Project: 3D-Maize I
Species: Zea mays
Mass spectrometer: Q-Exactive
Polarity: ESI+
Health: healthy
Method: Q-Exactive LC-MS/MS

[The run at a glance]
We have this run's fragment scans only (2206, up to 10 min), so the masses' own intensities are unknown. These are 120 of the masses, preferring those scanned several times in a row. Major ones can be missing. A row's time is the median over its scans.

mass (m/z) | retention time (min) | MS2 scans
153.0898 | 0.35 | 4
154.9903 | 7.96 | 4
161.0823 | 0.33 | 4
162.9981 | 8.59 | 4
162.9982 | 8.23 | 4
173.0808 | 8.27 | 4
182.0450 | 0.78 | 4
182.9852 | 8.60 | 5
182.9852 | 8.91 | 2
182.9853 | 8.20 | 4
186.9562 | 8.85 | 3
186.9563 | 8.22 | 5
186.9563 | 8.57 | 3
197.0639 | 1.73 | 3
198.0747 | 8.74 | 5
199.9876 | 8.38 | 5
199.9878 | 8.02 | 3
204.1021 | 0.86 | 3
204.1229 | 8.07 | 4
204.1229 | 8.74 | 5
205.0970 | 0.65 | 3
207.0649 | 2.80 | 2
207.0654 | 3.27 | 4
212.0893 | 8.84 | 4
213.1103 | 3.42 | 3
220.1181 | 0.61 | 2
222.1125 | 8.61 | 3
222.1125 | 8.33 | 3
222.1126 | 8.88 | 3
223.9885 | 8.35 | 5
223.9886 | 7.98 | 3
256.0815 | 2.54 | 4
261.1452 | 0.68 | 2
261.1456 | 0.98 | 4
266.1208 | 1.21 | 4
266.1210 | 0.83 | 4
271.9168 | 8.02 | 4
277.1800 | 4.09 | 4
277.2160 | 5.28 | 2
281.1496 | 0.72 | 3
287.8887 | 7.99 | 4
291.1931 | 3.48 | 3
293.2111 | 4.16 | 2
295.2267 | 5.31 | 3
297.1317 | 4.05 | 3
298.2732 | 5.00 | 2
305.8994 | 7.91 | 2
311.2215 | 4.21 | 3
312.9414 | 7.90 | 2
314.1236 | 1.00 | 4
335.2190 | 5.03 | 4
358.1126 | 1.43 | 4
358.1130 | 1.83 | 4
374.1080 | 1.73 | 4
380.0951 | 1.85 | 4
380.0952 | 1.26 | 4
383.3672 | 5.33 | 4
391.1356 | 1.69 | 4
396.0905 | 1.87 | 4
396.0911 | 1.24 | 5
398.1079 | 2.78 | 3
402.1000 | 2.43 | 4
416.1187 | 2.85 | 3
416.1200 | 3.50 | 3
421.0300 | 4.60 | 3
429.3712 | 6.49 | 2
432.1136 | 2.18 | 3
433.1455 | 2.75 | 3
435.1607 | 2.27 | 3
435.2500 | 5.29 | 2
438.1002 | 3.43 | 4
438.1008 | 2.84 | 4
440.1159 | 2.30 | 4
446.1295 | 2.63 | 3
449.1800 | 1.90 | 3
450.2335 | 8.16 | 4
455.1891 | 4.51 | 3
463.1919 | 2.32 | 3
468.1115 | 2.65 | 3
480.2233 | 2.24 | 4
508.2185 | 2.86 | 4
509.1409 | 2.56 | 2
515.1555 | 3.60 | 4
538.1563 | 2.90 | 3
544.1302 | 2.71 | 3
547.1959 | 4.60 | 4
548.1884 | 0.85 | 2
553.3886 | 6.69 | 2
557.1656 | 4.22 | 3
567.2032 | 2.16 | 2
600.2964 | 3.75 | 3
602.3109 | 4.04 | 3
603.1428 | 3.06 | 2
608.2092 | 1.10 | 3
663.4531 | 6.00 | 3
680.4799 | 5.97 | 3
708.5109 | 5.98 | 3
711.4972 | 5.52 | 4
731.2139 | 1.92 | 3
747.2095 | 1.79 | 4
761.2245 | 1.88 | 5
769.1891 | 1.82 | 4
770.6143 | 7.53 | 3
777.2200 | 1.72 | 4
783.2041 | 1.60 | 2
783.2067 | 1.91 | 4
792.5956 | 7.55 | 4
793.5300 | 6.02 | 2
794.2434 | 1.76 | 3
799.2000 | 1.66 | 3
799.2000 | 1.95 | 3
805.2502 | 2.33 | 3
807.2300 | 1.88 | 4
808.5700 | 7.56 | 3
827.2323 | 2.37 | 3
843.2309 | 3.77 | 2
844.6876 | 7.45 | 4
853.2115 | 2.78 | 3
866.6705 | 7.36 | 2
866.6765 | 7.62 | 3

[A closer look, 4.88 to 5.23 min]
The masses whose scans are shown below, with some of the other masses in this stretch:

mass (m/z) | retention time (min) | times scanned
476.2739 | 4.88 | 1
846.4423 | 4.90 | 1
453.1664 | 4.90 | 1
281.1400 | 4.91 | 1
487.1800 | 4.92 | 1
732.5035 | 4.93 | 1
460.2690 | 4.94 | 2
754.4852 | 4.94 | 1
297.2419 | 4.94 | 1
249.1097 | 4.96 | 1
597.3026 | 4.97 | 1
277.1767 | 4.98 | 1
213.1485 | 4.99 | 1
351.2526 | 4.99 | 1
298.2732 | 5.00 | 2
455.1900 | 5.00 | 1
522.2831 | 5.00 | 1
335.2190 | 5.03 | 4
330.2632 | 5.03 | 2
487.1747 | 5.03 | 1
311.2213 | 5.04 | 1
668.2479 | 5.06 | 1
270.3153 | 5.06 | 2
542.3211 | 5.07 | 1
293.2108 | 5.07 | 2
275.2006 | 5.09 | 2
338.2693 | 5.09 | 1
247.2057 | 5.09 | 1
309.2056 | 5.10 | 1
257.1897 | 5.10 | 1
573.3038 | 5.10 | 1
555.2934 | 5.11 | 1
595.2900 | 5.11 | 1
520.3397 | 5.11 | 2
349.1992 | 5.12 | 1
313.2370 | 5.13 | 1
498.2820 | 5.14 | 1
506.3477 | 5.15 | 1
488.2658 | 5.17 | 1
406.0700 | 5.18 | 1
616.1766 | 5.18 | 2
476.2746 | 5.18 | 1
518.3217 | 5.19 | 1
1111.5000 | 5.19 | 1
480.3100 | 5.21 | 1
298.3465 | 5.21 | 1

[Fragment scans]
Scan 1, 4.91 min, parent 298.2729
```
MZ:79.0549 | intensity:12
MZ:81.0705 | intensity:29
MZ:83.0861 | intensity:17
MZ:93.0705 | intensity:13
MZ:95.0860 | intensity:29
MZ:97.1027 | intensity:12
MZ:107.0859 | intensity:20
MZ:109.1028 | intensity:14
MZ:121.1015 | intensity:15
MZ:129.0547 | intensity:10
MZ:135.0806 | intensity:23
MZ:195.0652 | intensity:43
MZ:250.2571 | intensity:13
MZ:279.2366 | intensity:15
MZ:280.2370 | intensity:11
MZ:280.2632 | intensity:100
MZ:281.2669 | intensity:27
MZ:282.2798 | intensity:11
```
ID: Ion formula C18H36NO2+; adduct and structure open. Confidence 0.92.

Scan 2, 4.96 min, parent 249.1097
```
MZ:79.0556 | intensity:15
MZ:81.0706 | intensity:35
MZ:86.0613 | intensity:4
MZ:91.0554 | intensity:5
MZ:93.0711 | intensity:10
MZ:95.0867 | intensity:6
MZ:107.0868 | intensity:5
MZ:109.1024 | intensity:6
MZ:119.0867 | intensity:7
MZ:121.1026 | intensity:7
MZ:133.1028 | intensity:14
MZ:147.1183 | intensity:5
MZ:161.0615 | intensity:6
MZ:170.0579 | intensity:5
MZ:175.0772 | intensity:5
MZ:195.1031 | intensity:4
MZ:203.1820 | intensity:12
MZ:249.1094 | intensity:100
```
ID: Tentative composition C12H18NaO4+. Confidence 0.59.

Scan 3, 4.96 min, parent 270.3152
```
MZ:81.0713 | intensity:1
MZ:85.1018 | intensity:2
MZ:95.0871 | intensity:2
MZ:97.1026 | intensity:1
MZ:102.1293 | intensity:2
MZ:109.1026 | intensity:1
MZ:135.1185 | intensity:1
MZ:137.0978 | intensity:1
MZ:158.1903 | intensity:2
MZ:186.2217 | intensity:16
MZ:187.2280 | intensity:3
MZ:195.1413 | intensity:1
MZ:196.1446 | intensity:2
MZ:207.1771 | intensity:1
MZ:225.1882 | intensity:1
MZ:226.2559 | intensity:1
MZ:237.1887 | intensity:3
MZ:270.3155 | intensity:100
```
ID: Ion formula C18H40N+; adduct and structure open. This scan alone may not settle the call. Confidence 0.97.

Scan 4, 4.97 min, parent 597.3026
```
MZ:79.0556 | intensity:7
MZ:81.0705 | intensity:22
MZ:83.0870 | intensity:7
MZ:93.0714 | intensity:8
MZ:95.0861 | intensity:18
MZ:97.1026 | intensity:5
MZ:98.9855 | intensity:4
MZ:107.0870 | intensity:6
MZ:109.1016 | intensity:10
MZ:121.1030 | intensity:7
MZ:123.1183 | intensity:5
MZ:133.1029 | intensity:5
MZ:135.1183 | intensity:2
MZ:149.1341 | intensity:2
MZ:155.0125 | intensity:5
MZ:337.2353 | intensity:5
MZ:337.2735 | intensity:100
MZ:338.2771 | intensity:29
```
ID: Likely the lipid LPI 18:2 (C27H49O12P, [M+H]+). This ion alone may not settle the call. Confidence 0.75.

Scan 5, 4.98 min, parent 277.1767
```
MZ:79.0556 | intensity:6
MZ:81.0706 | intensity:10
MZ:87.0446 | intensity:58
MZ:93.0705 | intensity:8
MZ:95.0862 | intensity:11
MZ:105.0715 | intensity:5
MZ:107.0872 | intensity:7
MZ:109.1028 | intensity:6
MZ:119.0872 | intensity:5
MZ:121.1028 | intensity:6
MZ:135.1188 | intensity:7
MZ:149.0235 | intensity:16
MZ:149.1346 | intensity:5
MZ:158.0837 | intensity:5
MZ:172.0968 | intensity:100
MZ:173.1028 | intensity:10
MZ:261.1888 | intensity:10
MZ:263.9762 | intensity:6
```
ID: Tentative composition C12H25N2O5+. This scan alone may not settle the call. Confidence 0.88.

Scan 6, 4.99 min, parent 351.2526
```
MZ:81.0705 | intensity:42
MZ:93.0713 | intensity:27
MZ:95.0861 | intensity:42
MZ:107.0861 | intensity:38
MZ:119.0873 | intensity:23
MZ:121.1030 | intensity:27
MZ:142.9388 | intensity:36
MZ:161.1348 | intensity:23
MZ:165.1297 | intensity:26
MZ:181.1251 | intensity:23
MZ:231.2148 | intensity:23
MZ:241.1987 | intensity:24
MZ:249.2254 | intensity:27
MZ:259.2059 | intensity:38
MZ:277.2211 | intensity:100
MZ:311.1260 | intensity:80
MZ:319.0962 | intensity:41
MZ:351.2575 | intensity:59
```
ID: Small ions: 107.0861 C8H11+, 95.0861 C7H11+, 81.0705 C6H9+.

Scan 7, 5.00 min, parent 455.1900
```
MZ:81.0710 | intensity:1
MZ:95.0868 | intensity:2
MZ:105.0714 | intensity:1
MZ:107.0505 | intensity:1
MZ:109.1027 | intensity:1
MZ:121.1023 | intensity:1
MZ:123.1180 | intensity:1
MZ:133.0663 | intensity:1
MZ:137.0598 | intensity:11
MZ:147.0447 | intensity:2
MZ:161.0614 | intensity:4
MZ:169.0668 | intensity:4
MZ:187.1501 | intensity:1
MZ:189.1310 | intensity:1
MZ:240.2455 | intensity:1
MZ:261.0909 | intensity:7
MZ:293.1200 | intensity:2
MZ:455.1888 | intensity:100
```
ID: Tentatively 1,4,7,14,17,20-hexaoxacyclohexacosane-8,13,21,26-tetrone, O=C1CCCCC(=O)OCCOCCOC(=O)CCCCC(=O)OCCOCCO1 (C20H32O10, [M+Na]+). Confidence 0.55. Likely class: Carboxylic acids and derivatives. This ion alone may not settle the call.

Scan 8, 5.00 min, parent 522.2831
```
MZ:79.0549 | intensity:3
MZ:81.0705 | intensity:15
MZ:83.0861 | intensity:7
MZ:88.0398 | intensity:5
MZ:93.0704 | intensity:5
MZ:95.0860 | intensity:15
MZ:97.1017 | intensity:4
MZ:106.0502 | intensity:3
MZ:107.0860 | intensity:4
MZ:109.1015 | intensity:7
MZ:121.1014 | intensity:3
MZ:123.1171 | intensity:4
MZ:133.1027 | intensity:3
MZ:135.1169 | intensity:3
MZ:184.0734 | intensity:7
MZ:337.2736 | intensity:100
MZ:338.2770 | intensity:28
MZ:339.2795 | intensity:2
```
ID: Ion formula C24H45NO9P+; adduct and structure open. Confidence 0.99. Likely class: Glycerophospholipids.

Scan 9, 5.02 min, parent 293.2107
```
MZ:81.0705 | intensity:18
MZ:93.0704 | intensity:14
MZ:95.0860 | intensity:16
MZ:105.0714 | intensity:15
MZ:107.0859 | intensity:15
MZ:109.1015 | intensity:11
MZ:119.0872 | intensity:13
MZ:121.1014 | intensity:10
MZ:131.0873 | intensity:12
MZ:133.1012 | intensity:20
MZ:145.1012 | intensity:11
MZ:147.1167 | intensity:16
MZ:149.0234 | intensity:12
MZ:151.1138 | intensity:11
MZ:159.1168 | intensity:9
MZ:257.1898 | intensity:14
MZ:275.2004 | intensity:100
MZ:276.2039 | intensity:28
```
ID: Ion formula C18H29O3+; adduct and structure open. Confidence 1.00.

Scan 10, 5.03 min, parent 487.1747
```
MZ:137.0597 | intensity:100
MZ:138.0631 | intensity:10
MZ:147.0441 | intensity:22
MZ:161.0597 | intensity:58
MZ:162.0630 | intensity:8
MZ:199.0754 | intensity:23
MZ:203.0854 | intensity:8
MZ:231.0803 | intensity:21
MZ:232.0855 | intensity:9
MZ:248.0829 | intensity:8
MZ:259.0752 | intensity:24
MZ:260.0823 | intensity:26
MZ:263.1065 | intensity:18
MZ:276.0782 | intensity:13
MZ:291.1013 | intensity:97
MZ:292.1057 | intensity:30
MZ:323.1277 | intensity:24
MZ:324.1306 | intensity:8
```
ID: C29H27O7+; most likely C29H26O7 as [M+H]+. No structure assigned. Confidence 0.88.

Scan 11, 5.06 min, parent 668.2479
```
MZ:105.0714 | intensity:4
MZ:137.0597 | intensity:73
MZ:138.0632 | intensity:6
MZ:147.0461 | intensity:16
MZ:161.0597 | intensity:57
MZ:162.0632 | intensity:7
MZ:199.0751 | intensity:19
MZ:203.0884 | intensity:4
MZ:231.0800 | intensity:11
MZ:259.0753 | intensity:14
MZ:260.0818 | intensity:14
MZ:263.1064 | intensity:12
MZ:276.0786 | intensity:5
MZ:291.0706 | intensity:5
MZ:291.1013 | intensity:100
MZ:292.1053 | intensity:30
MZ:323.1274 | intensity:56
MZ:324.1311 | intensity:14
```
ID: C38H38NO10+; most likely C38H34O10 as [M+NH4]+. No structure assigned. Confidence 0.97. Likely class: 2-arylbenzofuran flavonoids.
Candidates for C38H34O10 [M+NH4]+, with the chance of each:
COc1cc(C2Oc3c(OC)cc(C=CCOC(=O)C=Cc4ccc(O)cc4)cc3C2COC(=O)C=Cc2ccc(O)cc2)ccc1O (in silico), p=0.16
COc1cc(C2Oc3c(ccc(C=CCOC(=O)C=Cc4ccc(O)cc4)c3OC)C2COC(=O)C=Cc2ccc(O)cc2)ccc1O (in silico), p=0.03
not listed, p=0.81

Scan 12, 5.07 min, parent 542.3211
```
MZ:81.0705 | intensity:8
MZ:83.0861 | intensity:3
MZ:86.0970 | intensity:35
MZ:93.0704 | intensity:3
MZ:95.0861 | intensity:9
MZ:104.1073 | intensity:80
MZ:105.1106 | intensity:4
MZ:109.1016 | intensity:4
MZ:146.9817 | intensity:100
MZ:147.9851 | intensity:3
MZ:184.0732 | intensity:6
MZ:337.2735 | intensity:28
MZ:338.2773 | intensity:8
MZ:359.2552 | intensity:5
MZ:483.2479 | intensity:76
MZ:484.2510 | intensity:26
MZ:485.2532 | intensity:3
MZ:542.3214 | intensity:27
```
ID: Mass differences fit C3H9N to 483.2479. C26H50NNaO7P+; most likely C26H50NO7P as [M+Na]+. No structure assigned. Confidence 0.96. Likely class: Glycerophospholipids.

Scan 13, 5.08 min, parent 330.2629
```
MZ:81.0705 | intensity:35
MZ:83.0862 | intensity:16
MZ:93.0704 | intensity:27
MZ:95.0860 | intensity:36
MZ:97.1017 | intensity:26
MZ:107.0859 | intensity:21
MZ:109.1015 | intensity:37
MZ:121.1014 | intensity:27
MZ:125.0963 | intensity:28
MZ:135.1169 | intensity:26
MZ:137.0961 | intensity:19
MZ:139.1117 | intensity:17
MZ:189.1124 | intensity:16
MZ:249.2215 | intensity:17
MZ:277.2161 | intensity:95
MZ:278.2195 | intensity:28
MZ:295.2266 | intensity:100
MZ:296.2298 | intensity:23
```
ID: Mass differences fit H2O + NH3 to 295.2266. Tentatively CCCCCC1OC1CC1OC1CCCCCCCC(=O)O or a related isomer (C18H32O4, [M+NH4]+). Confidence 0.51.
Candidates for C18H32O4 [M+NH4]+, with the chance of each:
CCCCCC1OC1CC1OC1CCCCCCCC(=O)O, p=0.41
not listed, p=0.59

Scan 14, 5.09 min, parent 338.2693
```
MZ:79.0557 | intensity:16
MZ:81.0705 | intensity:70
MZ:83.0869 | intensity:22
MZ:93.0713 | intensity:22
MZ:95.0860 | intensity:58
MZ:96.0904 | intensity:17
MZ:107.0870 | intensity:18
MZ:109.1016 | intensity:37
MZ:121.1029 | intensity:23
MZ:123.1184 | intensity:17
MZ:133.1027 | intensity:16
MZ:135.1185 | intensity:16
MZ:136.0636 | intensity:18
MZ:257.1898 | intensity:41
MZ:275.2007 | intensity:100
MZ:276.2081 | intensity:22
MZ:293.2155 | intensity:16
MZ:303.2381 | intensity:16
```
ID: C20H36NO3+; most likely C20H32O3 as [M+NH4]+. No structure assigned. Confidence 0.71.

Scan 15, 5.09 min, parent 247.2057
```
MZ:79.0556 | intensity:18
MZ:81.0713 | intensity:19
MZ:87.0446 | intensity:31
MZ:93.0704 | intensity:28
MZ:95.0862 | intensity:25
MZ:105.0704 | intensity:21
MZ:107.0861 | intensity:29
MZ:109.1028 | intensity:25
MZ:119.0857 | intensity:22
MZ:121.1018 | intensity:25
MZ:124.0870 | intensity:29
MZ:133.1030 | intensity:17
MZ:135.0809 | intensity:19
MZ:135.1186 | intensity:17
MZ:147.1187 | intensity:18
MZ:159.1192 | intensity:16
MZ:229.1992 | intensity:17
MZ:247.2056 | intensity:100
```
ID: Tentative composition C17H27O+. This ion alone may not settle the call.

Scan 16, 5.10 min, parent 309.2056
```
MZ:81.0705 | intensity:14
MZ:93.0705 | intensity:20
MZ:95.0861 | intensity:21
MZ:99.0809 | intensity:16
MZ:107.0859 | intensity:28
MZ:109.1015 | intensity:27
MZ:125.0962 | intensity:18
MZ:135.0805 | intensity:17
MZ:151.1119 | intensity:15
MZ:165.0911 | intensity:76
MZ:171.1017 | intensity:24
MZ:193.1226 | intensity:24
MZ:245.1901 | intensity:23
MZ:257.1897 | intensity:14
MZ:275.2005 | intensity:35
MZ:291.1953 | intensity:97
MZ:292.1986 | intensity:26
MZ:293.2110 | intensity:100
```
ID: Mass differences fit H2O to 291.1953, CH2O2 + H2O to 245.1901. Ion formula C18H29O4+; adduct and structure open. Confidence 1.00.

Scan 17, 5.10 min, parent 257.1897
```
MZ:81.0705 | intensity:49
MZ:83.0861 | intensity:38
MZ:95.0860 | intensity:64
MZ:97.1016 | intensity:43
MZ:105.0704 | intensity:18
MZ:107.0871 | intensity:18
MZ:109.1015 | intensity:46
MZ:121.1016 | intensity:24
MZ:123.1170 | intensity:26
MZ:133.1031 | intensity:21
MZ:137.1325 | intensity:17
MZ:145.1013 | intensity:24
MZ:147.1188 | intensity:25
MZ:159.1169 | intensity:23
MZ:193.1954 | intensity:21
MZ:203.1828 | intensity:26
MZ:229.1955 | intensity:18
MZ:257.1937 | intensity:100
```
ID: Mass differences fit CO to 229.1955. Small ions: 109.1015 C8H13+, 97.1016 C7H13+, 95.0860 C7H11+, 83.0861 C6H11+, 81.0705 C6H9+. Tentative formulas, best first: C18H25O+ 0.91.

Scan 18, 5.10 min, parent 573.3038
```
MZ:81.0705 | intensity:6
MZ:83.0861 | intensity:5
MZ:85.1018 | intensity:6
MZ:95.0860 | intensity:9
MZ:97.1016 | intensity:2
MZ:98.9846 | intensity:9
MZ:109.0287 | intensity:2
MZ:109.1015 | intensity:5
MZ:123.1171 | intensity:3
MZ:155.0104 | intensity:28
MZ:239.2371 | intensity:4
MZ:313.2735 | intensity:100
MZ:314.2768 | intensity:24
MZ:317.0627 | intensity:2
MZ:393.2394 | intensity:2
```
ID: Likely the lipid LPI 16:0 (C25H49O12P, [M+H]+). Confidence 0.88.

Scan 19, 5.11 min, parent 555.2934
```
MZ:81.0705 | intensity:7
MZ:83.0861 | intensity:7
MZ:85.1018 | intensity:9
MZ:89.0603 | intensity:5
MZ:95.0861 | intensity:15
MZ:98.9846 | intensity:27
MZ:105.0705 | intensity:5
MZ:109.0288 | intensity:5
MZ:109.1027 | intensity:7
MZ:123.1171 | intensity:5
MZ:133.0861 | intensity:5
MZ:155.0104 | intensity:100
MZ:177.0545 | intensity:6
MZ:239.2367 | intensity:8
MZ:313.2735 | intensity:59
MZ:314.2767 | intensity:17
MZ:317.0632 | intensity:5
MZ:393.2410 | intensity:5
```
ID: Comes out with scan 18, and the two masses fit one molecule, C25H49O12P, as [M+H]+ there and [M+H-H2O]+ here. Likely the lipid LPI 16:0 (C25H49O12P, [M+H-H2O]+). Confidence 0.81.

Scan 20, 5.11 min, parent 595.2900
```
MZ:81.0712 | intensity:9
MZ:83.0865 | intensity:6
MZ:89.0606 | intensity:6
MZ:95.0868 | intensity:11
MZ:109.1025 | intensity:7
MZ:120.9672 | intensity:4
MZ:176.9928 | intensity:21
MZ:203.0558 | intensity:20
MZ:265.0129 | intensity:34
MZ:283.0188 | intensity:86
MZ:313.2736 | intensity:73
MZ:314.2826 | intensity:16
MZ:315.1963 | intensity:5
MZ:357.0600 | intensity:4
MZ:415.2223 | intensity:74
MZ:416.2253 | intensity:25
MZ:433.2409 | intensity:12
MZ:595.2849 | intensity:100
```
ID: Mass differences fit C6H10O5 to 433.2409. Likely the lipid LPI 16:0 (C25H49O12P, [M+Na]+). Confidence 0.81.

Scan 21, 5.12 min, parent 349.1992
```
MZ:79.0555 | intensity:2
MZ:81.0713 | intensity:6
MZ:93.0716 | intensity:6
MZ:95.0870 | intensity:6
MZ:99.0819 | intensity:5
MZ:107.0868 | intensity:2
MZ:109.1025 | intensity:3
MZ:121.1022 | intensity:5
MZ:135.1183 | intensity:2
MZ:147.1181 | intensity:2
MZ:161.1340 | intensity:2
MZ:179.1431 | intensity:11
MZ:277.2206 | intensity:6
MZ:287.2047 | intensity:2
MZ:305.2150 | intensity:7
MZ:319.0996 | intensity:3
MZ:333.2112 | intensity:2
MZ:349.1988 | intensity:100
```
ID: Tentative composition C18H30NaO5+. This ion alone may not settle the call.

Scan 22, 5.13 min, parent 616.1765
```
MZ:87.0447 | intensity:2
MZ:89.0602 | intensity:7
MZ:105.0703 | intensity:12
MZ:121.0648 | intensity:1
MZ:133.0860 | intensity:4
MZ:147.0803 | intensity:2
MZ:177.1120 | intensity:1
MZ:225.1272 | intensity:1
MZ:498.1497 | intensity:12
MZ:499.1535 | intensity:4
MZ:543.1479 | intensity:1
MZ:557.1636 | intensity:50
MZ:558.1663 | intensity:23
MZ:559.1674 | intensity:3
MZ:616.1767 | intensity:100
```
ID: Small ions: 105.0703 C8H9+, 89.0602 C4H9O2+.

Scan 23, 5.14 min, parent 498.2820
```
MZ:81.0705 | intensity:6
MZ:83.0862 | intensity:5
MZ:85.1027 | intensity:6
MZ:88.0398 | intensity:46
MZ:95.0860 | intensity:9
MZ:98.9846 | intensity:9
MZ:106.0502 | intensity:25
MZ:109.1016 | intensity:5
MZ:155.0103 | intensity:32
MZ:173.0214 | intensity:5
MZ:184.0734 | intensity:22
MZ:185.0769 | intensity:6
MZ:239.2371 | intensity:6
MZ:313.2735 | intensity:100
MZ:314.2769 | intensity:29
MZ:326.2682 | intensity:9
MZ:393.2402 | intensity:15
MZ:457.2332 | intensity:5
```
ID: Likely the lipid LPS 16:0 (C22H44NO9P, [M+H]+). Confidence 0.73.

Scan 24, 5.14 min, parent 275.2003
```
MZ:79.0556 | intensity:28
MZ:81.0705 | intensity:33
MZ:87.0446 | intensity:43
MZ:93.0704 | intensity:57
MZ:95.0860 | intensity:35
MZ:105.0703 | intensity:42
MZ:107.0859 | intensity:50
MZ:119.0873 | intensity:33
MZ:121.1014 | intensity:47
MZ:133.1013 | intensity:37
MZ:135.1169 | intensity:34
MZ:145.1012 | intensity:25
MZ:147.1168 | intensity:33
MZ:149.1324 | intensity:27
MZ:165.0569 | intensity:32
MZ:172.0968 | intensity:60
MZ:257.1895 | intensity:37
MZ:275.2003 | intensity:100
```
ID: Ion formula C18H27O2+; adduct and structure open. Confidence 1.00.

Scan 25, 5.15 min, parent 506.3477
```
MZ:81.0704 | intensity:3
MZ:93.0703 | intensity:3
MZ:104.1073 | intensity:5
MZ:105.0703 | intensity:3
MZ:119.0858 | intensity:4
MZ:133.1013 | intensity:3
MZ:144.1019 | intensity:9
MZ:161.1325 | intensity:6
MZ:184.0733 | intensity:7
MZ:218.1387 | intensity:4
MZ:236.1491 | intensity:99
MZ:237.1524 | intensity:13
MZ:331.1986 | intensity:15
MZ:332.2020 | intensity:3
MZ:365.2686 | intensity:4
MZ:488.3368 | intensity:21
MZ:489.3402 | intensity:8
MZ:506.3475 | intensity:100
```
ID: Level 3: LDGTS 19:5 | C29H47NO6 | [M+H]+.

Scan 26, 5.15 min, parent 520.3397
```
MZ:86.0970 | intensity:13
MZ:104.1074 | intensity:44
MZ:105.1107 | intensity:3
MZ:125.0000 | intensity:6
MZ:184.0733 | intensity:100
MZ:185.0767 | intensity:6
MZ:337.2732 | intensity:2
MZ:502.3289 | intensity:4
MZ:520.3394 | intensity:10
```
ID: Comes out with scan 12, and together they fit one molecule, C26H50NO7P, as [M+Na]+ there and [M+H]+ here. LPC 18:2, C26H50NO7P, [M+H]+; lysophosphatidylcholine by its class-specific fragments. The chain is known only by its carbons and double bonds.

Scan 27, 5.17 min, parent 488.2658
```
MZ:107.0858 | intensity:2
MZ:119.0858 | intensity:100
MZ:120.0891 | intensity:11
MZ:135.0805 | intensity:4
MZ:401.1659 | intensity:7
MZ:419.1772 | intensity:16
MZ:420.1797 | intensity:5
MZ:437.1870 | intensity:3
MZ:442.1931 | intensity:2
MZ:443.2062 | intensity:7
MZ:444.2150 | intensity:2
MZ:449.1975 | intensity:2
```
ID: Tentative composition C27H38NO7+. Confidence 0.66.

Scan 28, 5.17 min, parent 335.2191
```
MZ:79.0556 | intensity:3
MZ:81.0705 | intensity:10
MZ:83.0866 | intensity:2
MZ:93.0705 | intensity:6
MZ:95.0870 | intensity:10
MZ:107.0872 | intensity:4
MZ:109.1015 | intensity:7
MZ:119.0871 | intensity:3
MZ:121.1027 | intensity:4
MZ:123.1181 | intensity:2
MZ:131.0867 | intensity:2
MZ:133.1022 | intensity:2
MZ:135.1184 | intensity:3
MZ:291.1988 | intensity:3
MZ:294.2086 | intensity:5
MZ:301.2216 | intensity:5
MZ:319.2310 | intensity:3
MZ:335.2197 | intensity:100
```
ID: Comes out with scan 13, and the two masses fit one molecule, C18H32O4, as [M+NH4]+ there and [M+Na]+ here. That would make the ion C18H32NaO4+.

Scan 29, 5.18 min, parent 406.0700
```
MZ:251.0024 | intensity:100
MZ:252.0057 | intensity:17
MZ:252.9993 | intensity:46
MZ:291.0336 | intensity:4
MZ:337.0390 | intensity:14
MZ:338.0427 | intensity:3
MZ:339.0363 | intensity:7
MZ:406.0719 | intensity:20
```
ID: Likely Difenoconazole, CC1COC(Cn2cncn2)(c2ccc(Oc3ccc(Cl)cc3)cc2Cl)O1 (C19H17Cl2N3O3, [M+H]+). Confidence 0.90.
Candidates for C19H17Cl2N3O3 [M+H]+, with the chance of each:
Difenoconazole, CC1COC(Cn2cncn2)(c2ccc(Oc3ccc(Cl)cc3)cc2Cl)O1, p=0.90
not listed, p=0.10

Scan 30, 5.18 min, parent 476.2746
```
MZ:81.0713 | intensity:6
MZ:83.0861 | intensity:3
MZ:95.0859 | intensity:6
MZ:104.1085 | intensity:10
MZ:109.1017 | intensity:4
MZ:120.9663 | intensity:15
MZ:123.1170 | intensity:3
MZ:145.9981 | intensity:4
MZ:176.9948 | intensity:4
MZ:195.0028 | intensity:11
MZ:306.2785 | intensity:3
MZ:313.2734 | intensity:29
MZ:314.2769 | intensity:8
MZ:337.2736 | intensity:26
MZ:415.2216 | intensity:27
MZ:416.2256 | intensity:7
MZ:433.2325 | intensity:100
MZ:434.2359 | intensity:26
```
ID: [M+Na]+ of C21H44NO7P. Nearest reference: LPE 16:0; the fit is partial. (lysophosphatidylethanolamine)

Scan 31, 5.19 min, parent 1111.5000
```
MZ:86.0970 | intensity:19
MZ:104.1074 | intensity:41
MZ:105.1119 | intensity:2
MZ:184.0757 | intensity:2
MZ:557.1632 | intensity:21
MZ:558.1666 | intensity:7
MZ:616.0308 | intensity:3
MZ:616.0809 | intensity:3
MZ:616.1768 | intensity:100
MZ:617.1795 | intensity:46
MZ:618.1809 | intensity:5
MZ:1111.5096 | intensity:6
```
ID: Small ions: 104.1074 C5H14NO+, 86.0970 C5H12N+.

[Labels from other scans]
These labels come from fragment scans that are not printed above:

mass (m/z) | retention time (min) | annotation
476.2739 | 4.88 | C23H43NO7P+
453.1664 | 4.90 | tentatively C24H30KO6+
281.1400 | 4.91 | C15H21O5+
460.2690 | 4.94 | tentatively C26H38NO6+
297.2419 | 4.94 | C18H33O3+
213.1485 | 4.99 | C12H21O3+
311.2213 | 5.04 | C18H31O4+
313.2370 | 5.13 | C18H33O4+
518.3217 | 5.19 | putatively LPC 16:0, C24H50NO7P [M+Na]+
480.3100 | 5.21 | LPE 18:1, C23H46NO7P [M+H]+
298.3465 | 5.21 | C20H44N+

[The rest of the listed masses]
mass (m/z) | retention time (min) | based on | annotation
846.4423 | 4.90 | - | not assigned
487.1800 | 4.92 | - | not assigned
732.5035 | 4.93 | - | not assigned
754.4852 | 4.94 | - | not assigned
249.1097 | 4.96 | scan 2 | tentatively C12H18NaO4+
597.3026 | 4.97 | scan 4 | likely LPI 18:2, C27H49O12P [M+H]+
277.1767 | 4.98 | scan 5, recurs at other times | tentatively C12H25N2O5+ (perhaps background, or a peak's tail)
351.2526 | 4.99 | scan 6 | not assigned
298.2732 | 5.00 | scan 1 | C18H36NO2+
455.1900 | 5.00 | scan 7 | tentatively 1,4,7,14,17,20-hexaoxacyclohexacosane-8,13,21,26-tetrone, C20H32O10 [M+Na]+, usually a lab contaminant
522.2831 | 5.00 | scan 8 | C24H45NO9P+
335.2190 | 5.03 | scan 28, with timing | probably [M+Na]+ of the molecule that gives 330.2632 (tentatively CCCCCC1OC1CC1OC1CCCCCCCC(=O)O or an isomer)
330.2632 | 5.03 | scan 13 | tentatively CCCCCC1OC1CC1OC1CCCCCCCC(=O)O or an isomer, C18H32O4 [M+NH4]+
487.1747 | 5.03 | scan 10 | probably C29H26O7 [M+H]+
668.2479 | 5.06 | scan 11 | probably C38H34O10 [M+NH4]+
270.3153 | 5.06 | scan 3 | probably C18H40N+
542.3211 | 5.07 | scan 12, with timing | probably [M+Na]+ of the molecule that gives 520.3397 (LPC 18:2)
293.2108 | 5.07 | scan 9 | C18H29O3+
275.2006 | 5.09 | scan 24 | C18H27O2+
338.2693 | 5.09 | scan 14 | probably C20H32O3 [M+NH4]+
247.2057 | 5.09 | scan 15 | tentatively C17H27O+
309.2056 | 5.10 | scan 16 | C18H29O4+
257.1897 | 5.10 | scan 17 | not assigned
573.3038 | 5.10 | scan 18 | likely LPI 16:0, C25H49O12P [M+H]+
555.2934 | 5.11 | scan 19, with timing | probably [M+H-H2O]+ of the molecule that gives 573.3038 (likely LPI 16:0)
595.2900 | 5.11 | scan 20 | likely LPI 16:0, C25H49O12P [M+Na]+
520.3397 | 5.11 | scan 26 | LPC 18:2, C26H50NO7P [M+H]+
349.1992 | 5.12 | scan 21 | tentatively C18H30NaO5+
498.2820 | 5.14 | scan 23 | likely LPS 16:0, C22H44NO9P [M+H]+
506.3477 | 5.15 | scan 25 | LDGTS 19:5, C29H47NO6 [M+H]+
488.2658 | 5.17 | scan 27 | tentatively C27H38NO7+
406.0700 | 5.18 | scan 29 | likely Difenoconazole, C19H17Cl2N3O3 [M+H]+
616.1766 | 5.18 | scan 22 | not assigned
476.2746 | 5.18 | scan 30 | tentatively LPE 16:0 or an isomer, C21H44NO7P [M+Na]+
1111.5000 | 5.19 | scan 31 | not assigned

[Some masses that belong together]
- At 5.03 min, 2 masses probably come from one molecule, tentatively CCCCCC1OC1CC1OC1CCCCCCCC(=O)O or an isomer (C18H32O4): 330.2632 [M+NH4]+ and 335.2190 [M+Na]+.
- At 5.10 min, 2 masses probably come from one molecule, likely LPI 16:0 (C25H49O12P): 573.3038 [M+H]+ and 555.2934 [M+H-H2O]+.
- At 5.11 min, 2 masses probably come from one molecule, LPC 18:2 (C26H50NO7P): 520.3397 [M+H]+ and 542.3211 [M+Na]+.